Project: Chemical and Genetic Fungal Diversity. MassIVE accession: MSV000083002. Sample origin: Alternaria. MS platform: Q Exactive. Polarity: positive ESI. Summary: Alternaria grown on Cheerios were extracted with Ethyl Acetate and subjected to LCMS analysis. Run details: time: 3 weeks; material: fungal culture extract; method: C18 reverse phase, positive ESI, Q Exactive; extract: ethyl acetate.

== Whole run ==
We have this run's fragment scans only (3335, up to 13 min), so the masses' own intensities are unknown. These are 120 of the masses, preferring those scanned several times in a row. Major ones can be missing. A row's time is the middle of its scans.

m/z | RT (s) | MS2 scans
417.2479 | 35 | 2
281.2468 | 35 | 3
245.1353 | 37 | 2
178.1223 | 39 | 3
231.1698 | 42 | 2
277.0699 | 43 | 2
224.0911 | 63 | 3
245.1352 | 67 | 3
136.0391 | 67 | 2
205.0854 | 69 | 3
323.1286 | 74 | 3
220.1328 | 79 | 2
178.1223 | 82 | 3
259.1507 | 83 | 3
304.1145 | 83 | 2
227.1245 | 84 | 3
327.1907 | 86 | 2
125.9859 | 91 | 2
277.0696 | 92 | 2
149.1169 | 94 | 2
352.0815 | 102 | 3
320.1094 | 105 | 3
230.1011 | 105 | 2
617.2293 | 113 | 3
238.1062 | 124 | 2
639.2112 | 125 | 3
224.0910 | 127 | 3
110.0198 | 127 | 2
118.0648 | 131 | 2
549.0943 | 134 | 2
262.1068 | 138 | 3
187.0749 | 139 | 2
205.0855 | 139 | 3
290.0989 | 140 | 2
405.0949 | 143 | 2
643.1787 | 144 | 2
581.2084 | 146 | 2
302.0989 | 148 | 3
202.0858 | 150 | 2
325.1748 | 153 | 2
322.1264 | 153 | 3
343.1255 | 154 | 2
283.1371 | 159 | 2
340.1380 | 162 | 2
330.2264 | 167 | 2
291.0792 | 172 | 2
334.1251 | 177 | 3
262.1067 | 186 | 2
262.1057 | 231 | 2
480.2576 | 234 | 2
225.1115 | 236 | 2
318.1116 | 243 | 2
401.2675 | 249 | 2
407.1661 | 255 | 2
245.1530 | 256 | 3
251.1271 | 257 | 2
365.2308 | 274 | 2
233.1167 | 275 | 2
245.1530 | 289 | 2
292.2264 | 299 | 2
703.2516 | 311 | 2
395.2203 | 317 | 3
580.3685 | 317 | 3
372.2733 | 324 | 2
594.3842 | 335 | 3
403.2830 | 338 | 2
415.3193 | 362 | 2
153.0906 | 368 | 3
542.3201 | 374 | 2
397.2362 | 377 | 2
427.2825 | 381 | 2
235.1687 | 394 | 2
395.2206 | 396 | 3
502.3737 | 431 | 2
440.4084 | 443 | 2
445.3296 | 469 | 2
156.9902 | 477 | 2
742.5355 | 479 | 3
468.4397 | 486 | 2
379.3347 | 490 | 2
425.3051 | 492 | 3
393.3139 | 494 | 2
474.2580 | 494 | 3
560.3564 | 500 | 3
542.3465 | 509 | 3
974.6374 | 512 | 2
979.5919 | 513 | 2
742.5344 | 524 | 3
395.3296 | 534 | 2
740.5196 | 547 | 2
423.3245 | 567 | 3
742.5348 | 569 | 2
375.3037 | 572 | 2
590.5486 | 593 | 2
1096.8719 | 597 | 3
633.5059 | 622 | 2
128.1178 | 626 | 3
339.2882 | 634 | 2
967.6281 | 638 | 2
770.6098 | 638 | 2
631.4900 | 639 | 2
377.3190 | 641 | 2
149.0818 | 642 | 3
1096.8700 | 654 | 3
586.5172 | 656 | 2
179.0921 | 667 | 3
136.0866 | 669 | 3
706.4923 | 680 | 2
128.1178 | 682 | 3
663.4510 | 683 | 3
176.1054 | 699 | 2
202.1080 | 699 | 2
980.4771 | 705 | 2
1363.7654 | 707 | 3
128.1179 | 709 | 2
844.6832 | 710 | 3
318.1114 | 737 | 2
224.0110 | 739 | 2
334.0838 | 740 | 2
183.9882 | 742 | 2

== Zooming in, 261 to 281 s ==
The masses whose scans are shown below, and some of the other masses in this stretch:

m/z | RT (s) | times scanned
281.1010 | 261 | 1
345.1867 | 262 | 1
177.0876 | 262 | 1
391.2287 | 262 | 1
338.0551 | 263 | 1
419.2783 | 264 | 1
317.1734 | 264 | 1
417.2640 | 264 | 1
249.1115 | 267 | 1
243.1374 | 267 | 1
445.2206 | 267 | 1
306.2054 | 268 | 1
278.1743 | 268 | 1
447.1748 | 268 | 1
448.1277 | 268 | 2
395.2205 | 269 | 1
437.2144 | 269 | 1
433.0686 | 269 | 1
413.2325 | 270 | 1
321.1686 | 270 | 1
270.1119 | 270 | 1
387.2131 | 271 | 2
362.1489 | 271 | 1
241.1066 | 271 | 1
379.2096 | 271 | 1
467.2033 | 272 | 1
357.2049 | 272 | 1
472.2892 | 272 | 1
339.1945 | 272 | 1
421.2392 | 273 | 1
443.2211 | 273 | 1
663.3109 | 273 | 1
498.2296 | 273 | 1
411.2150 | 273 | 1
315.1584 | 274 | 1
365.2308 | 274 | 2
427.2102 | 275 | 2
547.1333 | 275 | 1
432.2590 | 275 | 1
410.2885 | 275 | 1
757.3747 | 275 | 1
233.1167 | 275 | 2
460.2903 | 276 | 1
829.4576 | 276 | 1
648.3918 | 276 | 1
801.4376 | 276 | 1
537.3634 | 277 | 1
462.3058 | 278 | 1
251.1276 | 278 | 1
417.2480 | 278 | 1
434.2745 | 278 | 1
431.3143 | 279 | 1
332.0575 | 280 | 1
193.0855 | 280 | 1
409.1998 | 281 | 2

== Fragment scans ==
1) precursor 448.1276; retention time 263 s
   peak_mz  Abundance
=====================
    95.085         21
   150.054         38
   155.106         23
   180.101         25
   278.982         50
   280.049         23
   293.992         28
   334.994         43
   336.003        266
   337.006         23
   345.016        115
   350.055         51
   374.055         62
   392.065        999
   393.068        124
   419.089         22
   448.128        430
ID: Likely metal adduct ion. Confidence 0.50.

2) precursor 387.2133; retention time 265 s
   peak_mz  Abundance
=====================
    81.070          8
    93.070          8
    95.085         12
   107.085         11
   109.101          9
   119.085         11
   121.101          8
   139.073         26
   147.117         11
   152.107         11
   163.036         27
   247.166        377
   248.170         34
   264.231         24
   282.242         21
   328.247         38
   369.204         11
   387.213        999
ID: Likely formula C21H32O5 ([M+Na]+, ion C21H32NaO5+). Confidence 0.94.
Peak formulas, by exact mass:
- m/z 139.073 C6H12NaO2+
- m/z 163.036 C7H8NaO3+
- m/z 247.166 C14H24NaO2+
- m/z 387.213 precursor
Candidates for C21H32O5 [M+Na]+, with the chance of each:
- Talarolutin B, CC1CC(=O)C2=C(O1)OC1(C)CCC3C(C)(C)C(O)CC(O)C3(C)C1C2, p=21%
- Tricycloalternarene 6a, CC(CCC(O)C(C)(C)O)C1=CCC2(C)OC3=C(CC12)C(=O)CCC3O, p=11%
- Tricycloalternarene E, CC(CO)CCCC(C)C1=CCC2(C)OC3=C(CC12O)C(=O)C(O)CC3, p=11%
- Tricycloalternarene 6b, CC(CCC(O)C(C)(C)O)C1=CCC2(C)OC3=C(CC12)C(=O)C(O)CC3, p=8%
- other, p=49%

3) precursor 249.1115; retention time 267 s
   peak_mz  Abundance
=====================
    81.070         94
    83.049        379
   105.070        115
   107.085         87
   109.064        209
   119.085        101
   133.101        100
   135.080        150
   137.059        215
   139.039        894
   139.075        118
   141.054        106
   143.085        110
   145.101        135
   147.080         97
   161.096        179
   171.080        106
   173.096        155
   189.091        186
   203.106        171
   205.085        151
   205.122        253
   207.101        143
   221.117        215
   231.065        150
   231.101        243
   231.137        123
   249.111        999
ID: Composition C14H17O4+; not identified further. Confidence 1.00.
Peak formulas, by exact mass:
- m/z 81.070 C6H9+
- m/z 83.049 C5H7O+
- m/z 105.070 C8H9+
- m/z 107.085 C8H11+
- m/z 109.064 C7H9O+
- m/z 119.085 C9H11+
- m/z 133.101 C10H13+
- m/z 135.080 C9H11O+
- m/z 137.059 C8H9O2+
- m/z 139.039 C7H7O3+
- m/z 139.075 C8H11O2+
- m/z 141.054 C7H9O3+
- m/z 143.085 C11H11+
- m/z 145.101 C11H13+
- m/z 147.080 C10H11O+
- m/z 161.096 C11H13O+ (C3H4O3 lost)
- m/z 171.080 C12H11O+ (C2H6O3 lost)
- m/z 173.096 C12H13O+ (C2H4O3 lost)
- m/z 189.091 C12H13O2+ (C2H4O2 lost)
- m/z 203.106 C13H15O2+ (CH2O2 lost)
- m/z 205.085 C12H13O3+ (C2H4O lost)
- m/z 205.122 C13H17O2+ (CO2 lost)
- m/z 207.101 C12H15O3+ (C2H2O lost)
- m/z 221.117 C13H17O3+ (CO lost)
- m/z 231.101 C14H15O3+ (H2O lost)
- m/z 249.111 precursor

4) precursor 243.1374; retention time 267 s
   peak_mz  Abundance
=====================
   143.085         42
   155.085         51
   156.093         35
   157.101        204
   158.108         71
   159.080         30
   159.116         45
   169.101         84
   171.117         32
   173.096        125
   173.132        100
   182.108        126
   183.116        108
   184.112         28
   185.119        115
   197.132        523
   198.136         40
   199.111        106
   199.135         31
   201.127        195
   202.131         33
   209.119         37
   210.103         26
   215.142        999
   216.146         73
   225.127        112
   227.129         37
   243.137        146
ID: Composition C16H19O2+; not identified further. Confidence 1.00.
Peak formulas, by exact mass:
- m/z 143.085 C11H11+
- m/z 155.085 C12H11+ (C4H8O2 lost)
- m/z 157.101 C12H13+ (C4H6O2 lost)
- m/z 159.116 C12H15+ (C4H4O2 lost)
- m/z 169.101 C13H13+ (C3H6O2 lost)
- m/z 173.096 C12H13O+ (C4H6O lost)
- m/z 173.132 C13H17+ (C3H2O2 lost)
- m/z 182.108 C14H14+•
- m/z 183.116 C14H15+ (C2H4O2 lost)
- m/z 197.132 C15H17+ (CH2O2 lost)
- m/z 199.111 C14H15O+ (C2H4O lost)
- m/z 201.127 C14H17O+ (C2H2O lost)
- m/z 215.142 C15H19O+ (CO lost)
- m/z 225.127 C16H17O+ (H2O lost)
- m/z 243.137 precursor

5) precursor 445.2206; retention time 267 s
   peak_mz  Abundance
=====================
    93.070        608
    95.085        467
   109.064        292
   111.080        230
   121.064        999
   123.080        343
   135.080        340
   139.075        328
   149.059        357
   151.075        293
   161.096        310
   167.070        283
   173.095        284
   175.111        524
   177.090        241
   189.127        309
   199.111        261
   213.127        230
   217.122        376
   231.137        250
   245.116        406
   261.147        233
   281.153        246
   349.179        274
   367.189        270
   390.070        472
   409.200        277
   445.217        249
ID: Composition C25H33O7+; not identified further. Confidence 1.00.
Peak formulas, by exact mass:
- m/z 93.070 C7H9+
- m/z 95.085 C7H11+
- m/z 109.064 C7H9O+
- m/z 111.080 C7H11O+
- m/z 121.064 C8H9O+
- m/z 123.080 C8H11O+
- m/z 135.080 C9H11O+
- m/z 139.075 C8H11O2+
- m/z 149.059 C9H9O2+
- m/z 151.075 C9H11O2+
- m/z 161.096 C11H13O+
- m/z 167.070 C9H11O3+
- m/z 173.095 C12H13O+
- m/z 175.111 C12H15O+
- m/z 177.090 C11H13O2+
- m/z 189.127 C13H17O+
- m/z 199.111 C14H15O+
- m/z 213.127 C15H17O+
- m/z 217.122 C14H17O2+
- m/z 231.137 C15H19O2+
- m/z 245.116 C15H17O3+
- m/z 281.153 C19H21O2+
- m/z 349.179 C23H25O3+
- m/z 367.189 C23H27O4+ (C2H6O3 lost)
- m/z 409.200 C25H29O5+ (2 H2O lost)
- m/z 445.217 precursor

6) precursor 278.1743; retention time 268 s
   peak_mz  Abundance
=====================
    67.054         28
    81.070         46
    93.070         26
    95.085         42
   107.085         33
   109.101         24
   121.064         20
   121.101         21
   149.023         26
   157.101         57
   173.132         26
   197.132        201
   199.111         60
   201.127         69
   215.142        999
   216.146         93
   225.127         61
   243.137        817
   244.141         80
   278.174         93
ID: Likely formula C16H20O3 ([M+NH4]+, ion C16H24NO3+). Confidence 0.99.
Peak formulas, by exact mass:
- m/z 81.070 C6H9+
- m/z 95.085 C7H11+
- m/z 157.101 C12H13+
- m/z 197.132 C15H17+
- m/z 199.111 C14H15O+
- m/z 201.127 C14H17O+ (C2H7NO2 lost)
- m/z 215.142 C15H19O+ (CH5NO2 lost)
- m/z 225.127 C16H17O+ (2 H2O + NH3 lost)
- m/z 243.137 C16H19O2+ (H2O + NH3 lost)
- m/z 278.174 precursor

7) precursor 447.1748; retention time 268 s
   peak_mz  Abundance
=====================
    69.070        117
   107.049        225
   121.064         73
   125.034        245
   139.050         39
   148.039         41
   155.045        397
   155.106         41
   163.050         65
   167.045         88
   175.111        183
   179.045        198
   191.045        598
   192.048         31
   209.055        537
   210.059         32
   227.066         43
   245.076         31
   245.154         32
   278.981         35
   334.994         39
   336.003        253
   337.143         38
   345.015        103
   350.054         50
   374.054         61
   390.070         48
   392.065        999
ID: Low-mass fragments fit 155.045 C6H7N2O3+, 125.034 C5H5N2O2+, 121.064 C8H9O+, 107.049 C7H7O+, 69.070 C5H9+.

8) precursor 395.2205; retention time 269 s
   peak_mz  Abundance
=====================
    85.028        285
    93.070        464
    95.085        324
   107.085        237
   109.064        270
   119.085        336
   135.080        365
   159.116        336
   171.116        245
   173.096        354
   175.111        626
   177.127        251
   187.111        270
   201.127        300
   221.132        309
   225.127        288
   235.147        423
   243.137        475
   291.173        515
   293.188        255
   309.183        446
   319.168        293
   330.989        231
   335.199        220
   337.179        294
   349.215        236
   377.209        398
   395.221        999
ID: Composition C25H31O4+; not identified further. Confidence 1.00.
Peak formulas, by exact mass:
- m/z 85.028 C4H5O2+
- m/z 93.070 C7H9+
- m/z 95.085 C7H11+
- m/z 107.085 C8H11+
- m/z 109.064 C7H9O+
- m/z 119.085 C9H11+
- m/z 135.080 C9H11O+
- m/z 159.116 C12H15+
- m/z 171.116 C13H15+
- m/z 173.096 C12H13O+
- m/z 175.111 C12H15O+
- m/z 177.127 C12H17O+
- m/z 187.111 C13H15O+
- m/z 201.127 C14H17O+
- m/z 221.132 C17H17+
- m/z 225.127 C16H17O+
- m/z 235.147 C18H19+
- m/z 243.137 C16H19O2+
- m/z 291.173 C21H23O+
- m/z 309.183 C21H25O2+ (C4H6O2 lost)
- m/z 319.168 C22H23O2+ (C3H8O2 lost)
- m/z 335.199 C23H27O2+ (C2H4O2 lost)
- m/z 337.179 C22H25O3+ (C3H6O lost)
- m/z 349.215 C24H29O2+ (CH2O2 lost)
- m/z 377.209 C25H29O3+ (H2O lost)
- m/z 395.221 precursor

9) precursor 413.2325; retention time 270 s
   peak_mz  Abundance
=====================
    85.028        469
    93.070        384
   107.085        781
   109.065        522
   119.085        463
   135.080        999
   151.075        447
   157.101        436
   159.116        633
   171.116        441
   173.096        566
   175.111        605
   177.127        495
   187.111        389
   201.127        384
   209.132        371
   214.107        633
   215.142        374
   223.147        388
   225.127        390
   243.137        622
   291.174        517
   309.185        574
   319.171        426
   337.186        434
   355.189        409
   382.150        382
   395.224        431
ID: Best ion formula, uncertain: C25H33O5+. Another ion of the same compound would help confirm this. Confidence 0.59.
Peak formulas, by exact mass:
- m/z 85.028 C4H5O2+
- m/z 93.070 C7H9+
- m/z 107.085 C8H11+
- m/z 109.065 C7H9O+
- m/z 119.085 C9H11+
- m/z 135.080 C9H11O+
- m/z 151.075 C9H11O2+
- m/z 157.101 C12H13+
- m/z 159.116 C12H15+
- m/z 171.116 C13H15+
- m/z 173.096 C12H13O+
- m/z 175.111 C12H15O+
- m/z 177.127 C12H17O+
- m/z 187.111 C13H15O+
- m/z 201.127 C14H17O+
- m/z 209.132 C16H17+
- m/z 215.142 C15H19O+
- m/z 223.147 C17H19+
- m/z 225.127 C16H17O+
- m/z 243.137 C16H19O2+
- m/z 291.174 C21H23O+
- m/z 309.185 C21H25O2+
- m/z 355.189 C22H27O4+ (C3H6O lost)

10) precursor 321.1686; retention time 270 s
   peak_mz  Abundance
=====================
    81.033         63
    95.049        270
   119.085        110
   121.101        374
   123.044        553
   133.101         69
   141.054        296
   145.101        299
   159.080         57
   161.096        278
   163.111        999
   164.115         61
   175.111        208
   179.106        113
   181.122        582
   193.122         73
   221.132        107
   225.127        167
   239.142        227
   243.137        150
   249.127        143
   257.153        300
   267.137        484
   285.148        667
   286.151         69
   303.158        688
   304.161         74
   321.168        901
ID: Likely formula C18H24O5 ([M+H]+, ion C18H25O5+). Confidence 0.97.
Peak formulas, by exact mass:
- m/z 81.033 C5H5O+
- m/z 95.049 C6H7O+
- m/z 119.085 C9H11+
- m/z 121.101 C9H13+
- m/z 123.044 C7H7O2+
- m/z 133.101 C10H13+
- m/z 141.054 C7H9O3+
- m/z 145.101 C11H13+
- m/z 159.080 C11H11O+
- m/z 161.096 C11H13O+
- m/z 163.111 C11H15O+
- m/z 175.111 C12H15O+
- m/z 179.106 C11H15O2+
- m/z 181.122 C11H17O2+
- m/z 193.122 C12H17O2+
- m/z 221.132 C17H17+
- m/z 225.127 C16H17O+
- m/z 239.142 C17H19O+
- m/z 243.137 C16H19O2+ (C2H6O3 lost)
- m/z 249.127 C18H17O+
- m/z 257.153 C17H21O2+ (CH2O2 + H2O lost)
- m/z 267.137 C18H19O2+ (3 H2O lost)
- m/z 285.148 C18H21O3+ (2 H2O lost)
- m/z 303.158 C18H23O4+ (H2O lost)
- m/z 321.168 precursor
Candidates for C18H24O5 [M+H]+, with the chance of each:
- CC12CCC3C(CCC4(O)C(O)C(=O)C=CC34O)C1CCC2=O, p=4%
- Tricycloalternarene L, CC(CCC(=O)O)C1=CCC2(C)OC3=C(CC12)C(=O)CCC3O, p=3%
- Tricycloalternarene a, CC(CCC(=O)O)C1=CCC2(C)OC3=C(CC12)C(=O)C(O)CC3, p=3%
- other, p=90%

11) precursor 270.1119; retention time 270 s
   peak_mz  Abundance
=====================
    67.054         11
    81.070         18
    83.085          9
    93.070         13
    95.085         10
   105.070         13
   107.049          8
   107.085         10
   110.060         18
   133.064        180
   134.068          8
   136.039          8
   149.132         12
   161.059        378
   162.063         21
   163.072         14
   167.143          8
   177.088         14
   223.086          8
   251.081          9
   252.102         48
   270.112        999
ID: Likely formula C16H15NO3 ([M+H]+, ion C16H16NO3+). Confidence 0.97. Class: Cinnamic acids and derivatives.
Peak formulas, by exact mass:
- m/z 81.070 C6H9+
- m/z 110.060 C6H8NO+
- m/z 133.064 C9H9O+
- m/z 161.059 C10H9O2+
- m/z 252.102 C16H14NO2+ (H2O lost)
- m/z 270.112 precursor

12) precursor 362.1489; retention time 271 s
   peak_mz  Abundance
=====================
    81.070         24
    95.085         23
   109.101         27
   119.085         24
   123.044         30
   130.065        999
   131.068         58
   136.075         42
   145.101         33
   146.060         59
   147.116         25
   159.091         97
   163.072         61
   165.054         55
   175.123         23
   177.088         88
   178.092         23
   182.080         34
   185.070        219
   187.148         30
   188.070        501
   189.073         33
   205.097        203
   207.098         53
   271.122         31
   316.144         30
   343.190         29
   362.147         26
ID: C21H19N3O3, [M+H]+: Indole-3-acetyl-L-tryptophan or an isomer (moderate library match). O=C(Cc1c[nH]c2ccccc12)NC(Cc1c[nH]c2ccccc12)C(=O)O. Class: Organic acids and derivatives / Carboxylic acids and derivatives.
Peak formulas, by exact mass:
- m/z 130.065 C9H8N+
- m/z 146.060 C9H8NO+
- m/z 159.091 C10H11N2+
- m/z 185.070 C11H9N2O+
- m/z 188.070 C11H10NO2+
- m/z 205.097 C11H13N2O2+
- m/z 271.122 C19H15N2+ (C2H5NO3 lost)
- m/z 316.144 C20H18N3O+ (CH2O2 lost)
- m/z 362.147 precursor

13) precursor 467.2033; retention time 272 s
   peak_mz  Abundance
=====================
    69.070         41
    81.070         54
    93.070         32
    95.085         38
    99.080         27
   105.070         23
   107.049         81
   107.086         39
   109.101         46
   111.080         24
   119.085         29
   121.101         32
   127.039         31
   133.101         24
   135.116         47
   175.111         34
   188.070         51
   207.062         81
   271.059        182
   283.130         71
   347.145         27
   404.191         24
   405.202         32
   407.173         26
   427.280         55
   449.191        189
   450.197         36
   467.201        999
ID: Best ion formula, uncertain: C25H32NaO7+. Confidence 0.59.
Peak formulas, by exact mass:
- m/z 69.070 C5H9+
- m/z 81.070 C6H9+
- m/z 93.070 C7H9+
- m/z 95.085 C7H11+
- m/z 99.080 C6H11O+
- m/z 105.070 C8H9+
- m/z 107.049 C7H7O+
- m/z 107.086 C8H11+
- m/z 109.101 C8H13+
- m/z 111.080 C7H11O+
- m/z 119.085 C9H11+
- m/z 121.101 C9H13+
- m/z 127.039 C6H7O3+
- m/z 133.101 C10H13+
- m/z 135.116 C10H15+
- m/z 175.111 C12H15O+
- m/z 207.062 C9H12NaO4+
- m/z 271.059 C15H11O5+
- m/z 283.130 C16H20NaO3+
- m/z 347.145 C17H24NaO6+
- m/z 405.202 C24H30NaO4+ (CH2O3 lost)
- m/z 449.191 C25H30NaO6+ (H2O lost)
- m/z 467.201 precursor

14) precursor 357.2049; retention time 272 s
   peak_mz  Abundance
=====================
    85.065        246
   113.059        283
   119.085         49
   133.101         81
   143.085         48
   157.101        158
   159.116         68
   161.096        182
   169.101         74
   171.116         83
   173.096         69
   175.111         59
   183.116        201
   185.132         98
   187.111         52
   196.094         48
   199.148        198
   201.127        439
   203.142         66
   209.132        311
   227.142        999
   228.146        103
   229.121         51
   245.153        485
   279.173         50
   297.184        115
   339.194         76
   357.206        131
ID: Composition C22H29O4+; not identified further. Confidence 0.99.
Peak formulas, by exact mass:
- m/z 85.065 C5H9O+
- m/z 113.059 C6H9O2+
- m/z 119.085 C9H11+
- m/z 133.101 C10H13+
- m/z 143.085 C11H11+
- m/z 157.101 C12H13+
- m/z 159.116 C12H15+
- m/z 161.096 C11H13O+
- m/z 169.101 C13H13+
- m/z 171.116 C13H15+
- m/z 173.096 C12H13O+
- m/z 175.111 C12H15O+
- m/z 183.116 C14H15+
- m/z 185.132 C14H17+
- m/z 187.111 C13H15O+
- m/z 199.148 C15H19+
- m/z 201.127 C14H17O+
- m/z 203.142 C14H19O+
- m/z 209.132 C16H17+
- m/z 227.142 C16H19O+
- m/z 229.121 C15H17O2+
- m/z 245.153 C16H21O2+
- m/z 279.173 C20H23O+ (C2H6O3 lost)
- m/z 297.184 C20H25O2+ (C2H4O2 lost)
- m/z 339.194 C22H27O3+ (H2O lost)
- m/z 357.206 precursor

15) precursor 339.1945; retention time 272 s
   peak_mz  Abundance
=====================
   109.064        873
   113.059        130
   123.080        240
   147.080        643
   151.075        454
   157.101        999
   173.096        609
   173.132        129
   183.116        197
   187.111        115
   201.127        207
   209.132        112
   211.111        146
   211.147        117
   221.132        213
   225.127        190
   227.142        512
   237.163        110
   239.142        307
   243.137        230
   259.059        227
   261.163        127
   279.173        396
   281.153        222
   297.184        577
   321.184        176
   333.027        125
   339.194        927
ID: Composition C22H27O3+; not identified further. Confidence 1.00.
Peak formulas, by exact mass:
- m/z 109.064 C7H9O+
- m/z 113.059 C6H9O2+
- m/z 123.080 C8H11O+
- m/z 147.080 C10H11O+
- m/z 151.075 C9H11O2+
- m/z 157.101 C12H13+
- m/z 173.096 C12H13O+
- m/z 173.132 C13H17+
- m/z 183.116 C14H15+
- m/z 187.111 C13H15O+
- m/z 201.127 C14H17O+
- m/z 209.132 C16H17+
- m/z 211.111 C15H15O+
- m/z 211.147 C16H19+
- m/z 221.132 C17H17+
- m/z 225.127 C16H17O+
- m/z 227.142 C16H19O+
- m/z 237.163 C18H21+
- m/z 239.142 C17H19O+
- m/z 243.137 C16H19O2+ (C6H8O lost)
- m/z 261.163 C20H21+ (C2H6O3 lost)
- m/z 279.173 C20H23O+ (C2H4O2 lost)
- m/z 281.153 C19H21O2+ (C3H6O lost)
- m/z 297.184 C20H25O2+ (C2H2O lost)
- m/z 321.184 C22H25O2+ (H2O lost)
- m/z 339.194 precursor

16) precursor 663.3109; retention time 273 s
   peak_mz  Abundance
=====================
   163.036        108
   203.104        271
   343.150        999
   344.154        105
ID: Elutes with scan 10, and together they fit one molecule, C18H24O5, as [M+H]+ there and [2M+Na]+ here. So this ion is probably C36H48NaO10+.
Peak formulas, by exact mass:
- m/z 163.036 C7H8NaO3+
- m/z 203.104 C11H16NaO2+
- m/z 343.150 C18H24NaO5+

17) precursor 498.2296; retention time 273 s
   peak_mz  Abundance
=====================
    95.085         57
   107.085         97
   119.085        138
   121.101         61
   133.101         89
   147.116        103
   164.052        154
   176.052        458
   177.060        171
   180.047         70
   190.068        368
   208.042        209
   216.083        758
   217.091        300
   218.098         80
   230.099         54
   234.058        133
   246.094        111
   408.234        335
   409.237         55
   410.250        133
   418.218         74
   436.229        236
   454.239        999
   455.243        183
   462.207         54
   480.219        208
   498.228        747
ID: Formula only (level 4): ion C28H36NO5S+; adduct uncertain.
Peak formulas, by exact mass:
- m/z 95.085 C7H11+
- m/z 107.085 C8H11+
- m/z 119.085 C9H11+
- m/z 121.101 C9H13+
- m/z 133.101 C10H13+
- m/z 147.116 C11H15+
- m/z 164.052 C9H10NS+
- m/z 176.052 C10H10NS+
- m/z 177.060 C10H11NS+•
- m/z 180.047 C9H10NOS+
- m/z 190.068 C11H12NS+
- m/z 208.042 C10H10NO2S+
- m/z 216.083 C13H14NS+
- m/z 217.091 C13H15NS+•
- m/z 218.098 C13H16NS+
- m/z 230.099 C14H16NS+
- m/z 234.058 C12H12NO2S+
- m/z 246.094 C14H16NOS+
- m/z 408.234 C26H34NOS+ (C2H2O4 lost)
- m/z 410.250 C26H36NOS+ (C2O4 lost)
- m/z 418.218 C27H32NOS+ (CH4O4 lost)
- m/z 436.229 C27H34NO2S+ (CH2O3 lost)
- m/z 454.239 C27H36NO3S+ (CO2 lost)
- m/z 462.207 C28H32NO3S+ (2 H2O lost)
- m/z 480.219 C28H34NO4S+ (H2O lost)
- m/z 498.228 precursor

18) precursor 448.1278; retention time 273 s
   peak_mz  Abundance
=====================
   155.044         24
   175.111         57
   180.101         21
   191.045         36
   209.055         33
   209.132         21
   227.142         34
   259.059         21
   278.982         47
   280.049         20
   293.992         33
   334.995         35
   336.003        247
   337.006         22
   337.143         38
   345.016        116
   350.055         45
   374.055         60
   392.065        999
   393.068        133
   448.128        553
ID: Likely metal adduct ion. Confidence 0.50.

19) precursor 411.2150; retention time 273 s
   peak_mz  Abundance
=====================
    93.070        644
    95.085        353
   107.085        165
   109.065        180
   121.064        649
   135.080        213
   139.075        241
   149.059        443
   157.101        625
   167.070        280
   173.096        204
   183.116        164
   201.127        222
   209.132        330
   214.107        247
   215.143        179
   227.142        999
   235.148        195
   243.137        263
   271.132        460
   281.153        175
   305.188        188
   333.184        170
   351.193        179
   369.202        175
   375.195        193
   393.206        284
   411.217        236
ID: Composition C25H31O5+; not identified further. Confidence 1.00.
Peak formulas, by exact mass:
- m/z 93.070 C7H9+
- m/z 95.085 C7H11+
- m/z 107.085 C8H11+
- m/z 109.065 C7H9O+
- m/z 121.064 C8H9O+
- m/z 135.080 C9H11O+
- m/z 139.075 C8H11O2+
- m/z 149.059 C9H9O2+
- m/z 157.101 C12H13+
- m/z 167.070 C9H11O3+
- m/z 173.096 C12H13O+
- m/z 183.116 C14H15+
- m/z 201.127 C14H17O+
- m/z 209.132 C16H17+
- m/z 215.143 C15H19O+
- m/z 227.142 C16H19O+
- m/z 235.148 C18H19+
- m/z 243.137 C16H19O2+
- m/z 271.132 C17H19O3+
- m/z 281.153 C19H21O2+
- m/z 333.184 C23H25O2+ (C2H6O3 lost)
- m/z 375.195 C25H27O3+ (2 H2O lost)
- m/z 393.206 C25H29O4+ (H2O lost)
- m/z 411.217 precursor

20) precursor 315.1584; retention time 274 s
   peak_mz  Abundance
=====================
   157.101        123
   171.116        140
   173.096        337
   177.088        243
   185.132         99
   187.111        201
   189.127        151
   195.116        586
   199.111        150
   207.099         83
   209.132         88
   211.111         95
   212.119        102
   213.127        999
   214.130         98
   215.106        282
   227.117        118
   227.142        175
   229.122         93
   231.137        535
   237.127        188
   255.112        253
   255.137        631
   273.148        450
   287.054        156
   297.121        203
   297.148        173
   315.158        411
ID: Composition C19H23O4+; not identified further. Confidence 0.99.
Peak formulas, by exact mass:
- m/z 157.101 C12H13+
- m/z 171.116 C13H15+
- m/z 173.096 C12H13O+
- m/z 185.132 C14H17+
- m/z 187.111 C13H15O+
- m/z 189.127 C13H17O+
- m/z 195.116 C15H15+
- m/z 199.111 C14H15O+
- m/z 209.132 C16H17+
- m/z 211.111 C15H15O+
- m/z 212.119 C15H16O+•
- m/z 213.127 C15H17O+
- m/z 215.106 C14H15O2+
- m/z 227.142 C16H19O+ (C3H4O3 lost)
- m/z 229.122 C15H17O2+ (C4H6O2 lost)
- m/z 231.137 C15H19O2+ (C4H4O2 lost)
- m/z 237.127 C17H17O+ (C2H6O3 lost)
- m/z 255.137 C17H19O2+ (C2H4O2 lost)
- m/z 273.148 C17H21O3+ (C2H2O lost)
- m/z 297.148 C19H21O3+ (H2O lost)
- m/z 315.158 precursor

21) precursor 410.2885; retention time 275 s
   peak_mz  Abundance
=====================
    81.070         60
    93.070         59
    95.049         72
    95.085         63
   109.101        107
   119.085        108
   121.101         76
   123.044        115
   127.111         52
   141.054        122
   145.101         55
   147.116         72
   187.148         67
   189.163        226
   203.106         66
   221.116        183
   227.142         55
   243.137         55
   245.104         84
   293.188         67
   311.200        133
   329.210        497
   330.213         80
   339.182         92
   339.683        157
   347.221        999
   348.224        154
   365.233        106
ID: Likely formula C23H36O5 ([M+NH4]+, ion C23H40NO5+). Confidence 0.95. Class: Prenol lipids.
Peak formulas, by exact mass:
- m/z 81.070 C6H9+
- m/z 93.070 C7H9+
- m/z 95.049 C6H7O+
- m/z 95.085 C7H11+
- m/z 109.101 C8H13+
- m/z 119.085 C9H11+
- m/z 121.101 C9H13+
- m/z 123.044 C7H7O2+
- m/z 127.111 C8H15O+
- m/z 141.054 C7H9O3+
- m/z 145.101 C11H13+
- m/z 147.116 C11H15+
- m/z 187.148 C14H19+
- m/z 189.163 C14H21+
- m/z 203.106 C13H15O2+
- m/z 221.116 C13H17O3+
- m/z 293.188 C21H25O+
- m/z 311.200 C21H27O2+
- m/z 329.210 C21H29O3+
- m/z 347.221 C21H31O4+
- m/z 365.233 C21H33O5+ (C2H7N lost)

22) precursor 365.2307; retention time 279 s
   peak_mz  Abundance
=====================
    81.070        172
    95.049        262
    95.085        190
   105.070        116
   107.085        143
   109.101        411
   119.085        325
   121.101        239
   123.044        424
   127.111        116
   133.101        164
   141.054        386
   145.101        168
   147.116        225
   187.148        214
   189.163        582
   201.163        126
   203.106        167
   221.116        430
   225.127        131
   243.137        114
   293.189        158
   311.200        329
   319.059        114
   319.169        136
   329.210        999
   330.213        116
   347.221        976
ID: This mass peaks at the same time as that of scan 2, and the two masses fit one molecule, C21H32O5, as [M+Na]+ there and [M+H]+ here. So this ion is probably C21H33O5+.
Peak formulas, by exact mass:
- m/z 81.070 C6H9+
- m/z 95.049 C6H7O+
- m/z 95.085 C7H11+
- m/z 105.070 C8H9+
- m/z 107.085 C8H11+
- m/z 109.101 C8H13+
- m/z 119.085 C9H11+
- m/z 121.101 C9H13+
- m/z 123.044 C7H7O2+
- m/z 127.111 C8H15O+
- m/z 133.101 C10H13+
- m/z 141.054 C7H9O3+
- m/z 145.101 C11H13+
- m/z 147.116 C11H15+
- m/z 187.148 C14H19+
- m/z 189.163 C14H21+
- m/z 201.163 C15H21+
- m/z 203.106 C13H15O2+
- m/z 221.116 C13H17O3+
- m/z 293.189 C21H25O+
- m/z 311.200 C21H27O2+ (3 H2O lost)
- m/z 329.210 C21H29O3+ (2 H2O lost)
- m/z 347.221 C21H31O4+ (H2O lost)

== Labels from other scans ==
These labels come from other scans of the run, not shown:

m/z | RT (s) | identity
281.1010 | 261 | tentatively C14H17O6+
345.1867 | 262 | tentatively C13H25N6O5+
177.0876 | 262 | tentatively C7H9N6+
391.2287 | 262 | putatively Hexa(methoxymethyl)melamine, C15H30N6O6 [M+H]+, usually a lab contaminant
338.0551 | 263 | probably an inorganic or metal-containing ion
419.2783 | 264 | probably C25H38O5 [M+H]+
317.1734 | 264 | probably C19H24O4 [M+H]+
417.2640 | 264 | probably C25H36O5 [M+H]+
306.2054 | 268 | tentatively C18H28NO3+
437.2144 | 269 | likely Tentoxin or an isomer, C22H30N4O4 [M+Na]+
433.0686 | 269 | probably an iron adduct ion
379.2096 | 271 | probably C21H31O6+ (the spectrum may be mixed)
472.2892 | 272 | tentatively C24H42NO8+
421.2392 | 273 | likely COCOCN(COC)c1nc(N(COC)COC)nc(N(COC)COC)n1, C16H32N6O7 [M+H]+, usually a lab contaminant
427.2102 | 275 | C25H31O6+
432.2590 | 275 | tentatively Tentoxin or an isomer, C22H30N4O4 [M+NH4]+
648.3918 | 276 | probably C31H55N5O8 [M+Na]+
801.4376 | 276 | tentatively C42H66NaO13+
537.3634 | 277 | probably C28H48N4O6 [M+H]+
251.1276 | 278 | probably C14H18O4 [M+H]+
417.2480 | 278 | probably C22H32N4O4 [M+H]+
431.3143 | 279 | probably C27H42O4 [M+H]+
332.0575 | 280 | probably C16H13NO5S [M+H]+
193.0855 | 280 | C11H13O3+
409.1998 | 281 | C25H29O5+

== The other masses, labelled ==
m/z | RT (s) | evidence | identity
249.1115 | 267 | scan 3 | C14H17O4+
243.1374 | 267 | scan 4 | C16H19O2+
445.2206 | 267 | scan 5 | C25H33O7+
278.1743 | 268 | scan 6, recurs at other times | probably C16H20O3 [M+NH4]+ (perhaps background, or a peak's tail)
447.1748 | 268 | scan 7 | unknown
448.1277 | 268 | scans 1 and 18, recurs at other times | probably a metal adduct ion (perhaps background, or a peak's tail)
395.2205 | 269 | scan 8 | C25H31O4+
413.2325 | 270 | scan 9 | tentatively C25H33O5+
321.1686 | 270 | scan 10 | probably C18H24O5 [M+H]+
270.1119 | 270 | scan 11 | probably C16H15NO3 [M+H]+
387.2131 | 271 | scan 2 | probably C21H32O5 [M+Na]+
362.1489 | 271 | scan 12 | tentatively Indole-3-acetyl-L-tryptophan or an isomer, C21H19N3O3 [M+H]+
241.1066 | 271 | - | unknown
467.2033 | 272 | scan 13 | tentatively C25H32NaO7+
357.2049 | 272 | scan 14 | C22H29O4+
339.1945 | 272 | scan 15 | C22H27O3+
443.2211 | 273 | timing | probably [M+Na]+ of the molecule that gives 421.2392 (likely COCOCN(COC)c1nc(N(COC)COC)nc(N(COC)COC)n1), usually a lab contaminant
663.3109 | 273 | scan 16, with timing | probably [2M+Na]+ of the molecule that gives 321.1686 (C18H24O5)
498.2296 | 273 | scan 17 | C28H36NO5S+
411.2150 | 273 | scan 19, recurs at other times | C25H31O5+ (perhaps background, or a peak's tail)
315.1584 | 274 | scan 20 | C19H23O4+
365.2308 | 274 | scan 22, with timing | probably [M+H]+ of the molecule that gives 387.2131 (C21H32O5)
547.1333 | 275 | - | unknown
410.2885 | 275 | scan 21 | probably C23H36O5 [M+NH4]+
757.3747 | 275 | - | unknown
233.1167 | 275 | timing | probably [M+H-H2O]+ of the molecule that gives 251.1276 (C14H18O4)
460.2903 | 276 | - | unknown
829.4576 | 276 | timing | probably [2M+H]+ of the molecule that gives 432.2590 (tentatively Tentoxin or an isomer)
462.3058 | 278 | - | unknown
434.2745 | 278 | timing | probably [M+NH4]+ of the molecule that gives 417.2480 (C22H32N4O4)

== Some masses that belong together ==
- At 270 s, 2 masses probably come from one molecule, C18H24O5: 321.1686 [M+H]+ and 663.3109 [2M+Na]+.
- At 271 s, 2 masses probably come from one molecule, C21H32O5: 387.2131 [M+Na]+ and 365.2308 [M+H]+.
- At 273 s, 2 masses probably come from one molecule, likely COCOCN(COC)c1nc(N(COC)COC)nc(N(COC)COC)n1 (C16H32N6O7), usually a lab contaminant: 421.2392 [M+H]+ and 443.2211 [M+Na]+.
- At 275 s, 2 masses probably come from one molecule, tentatively Tentoxin or an isomer (C22H30N4O4): 432.2590 [M+NH4]+ and 829.4576 [2M+H]+.
- At 278 s, 2 masses probably come from one molecule, C14H18O4: 251.1276 [M+H]+ and 233.1167 [M+H-H2O]+.
- At 278 s, 2 masses probably come from one molecule, C22H32N4O4: 417.2480 [M+H]+ and 434.2745 [M+NH4]+.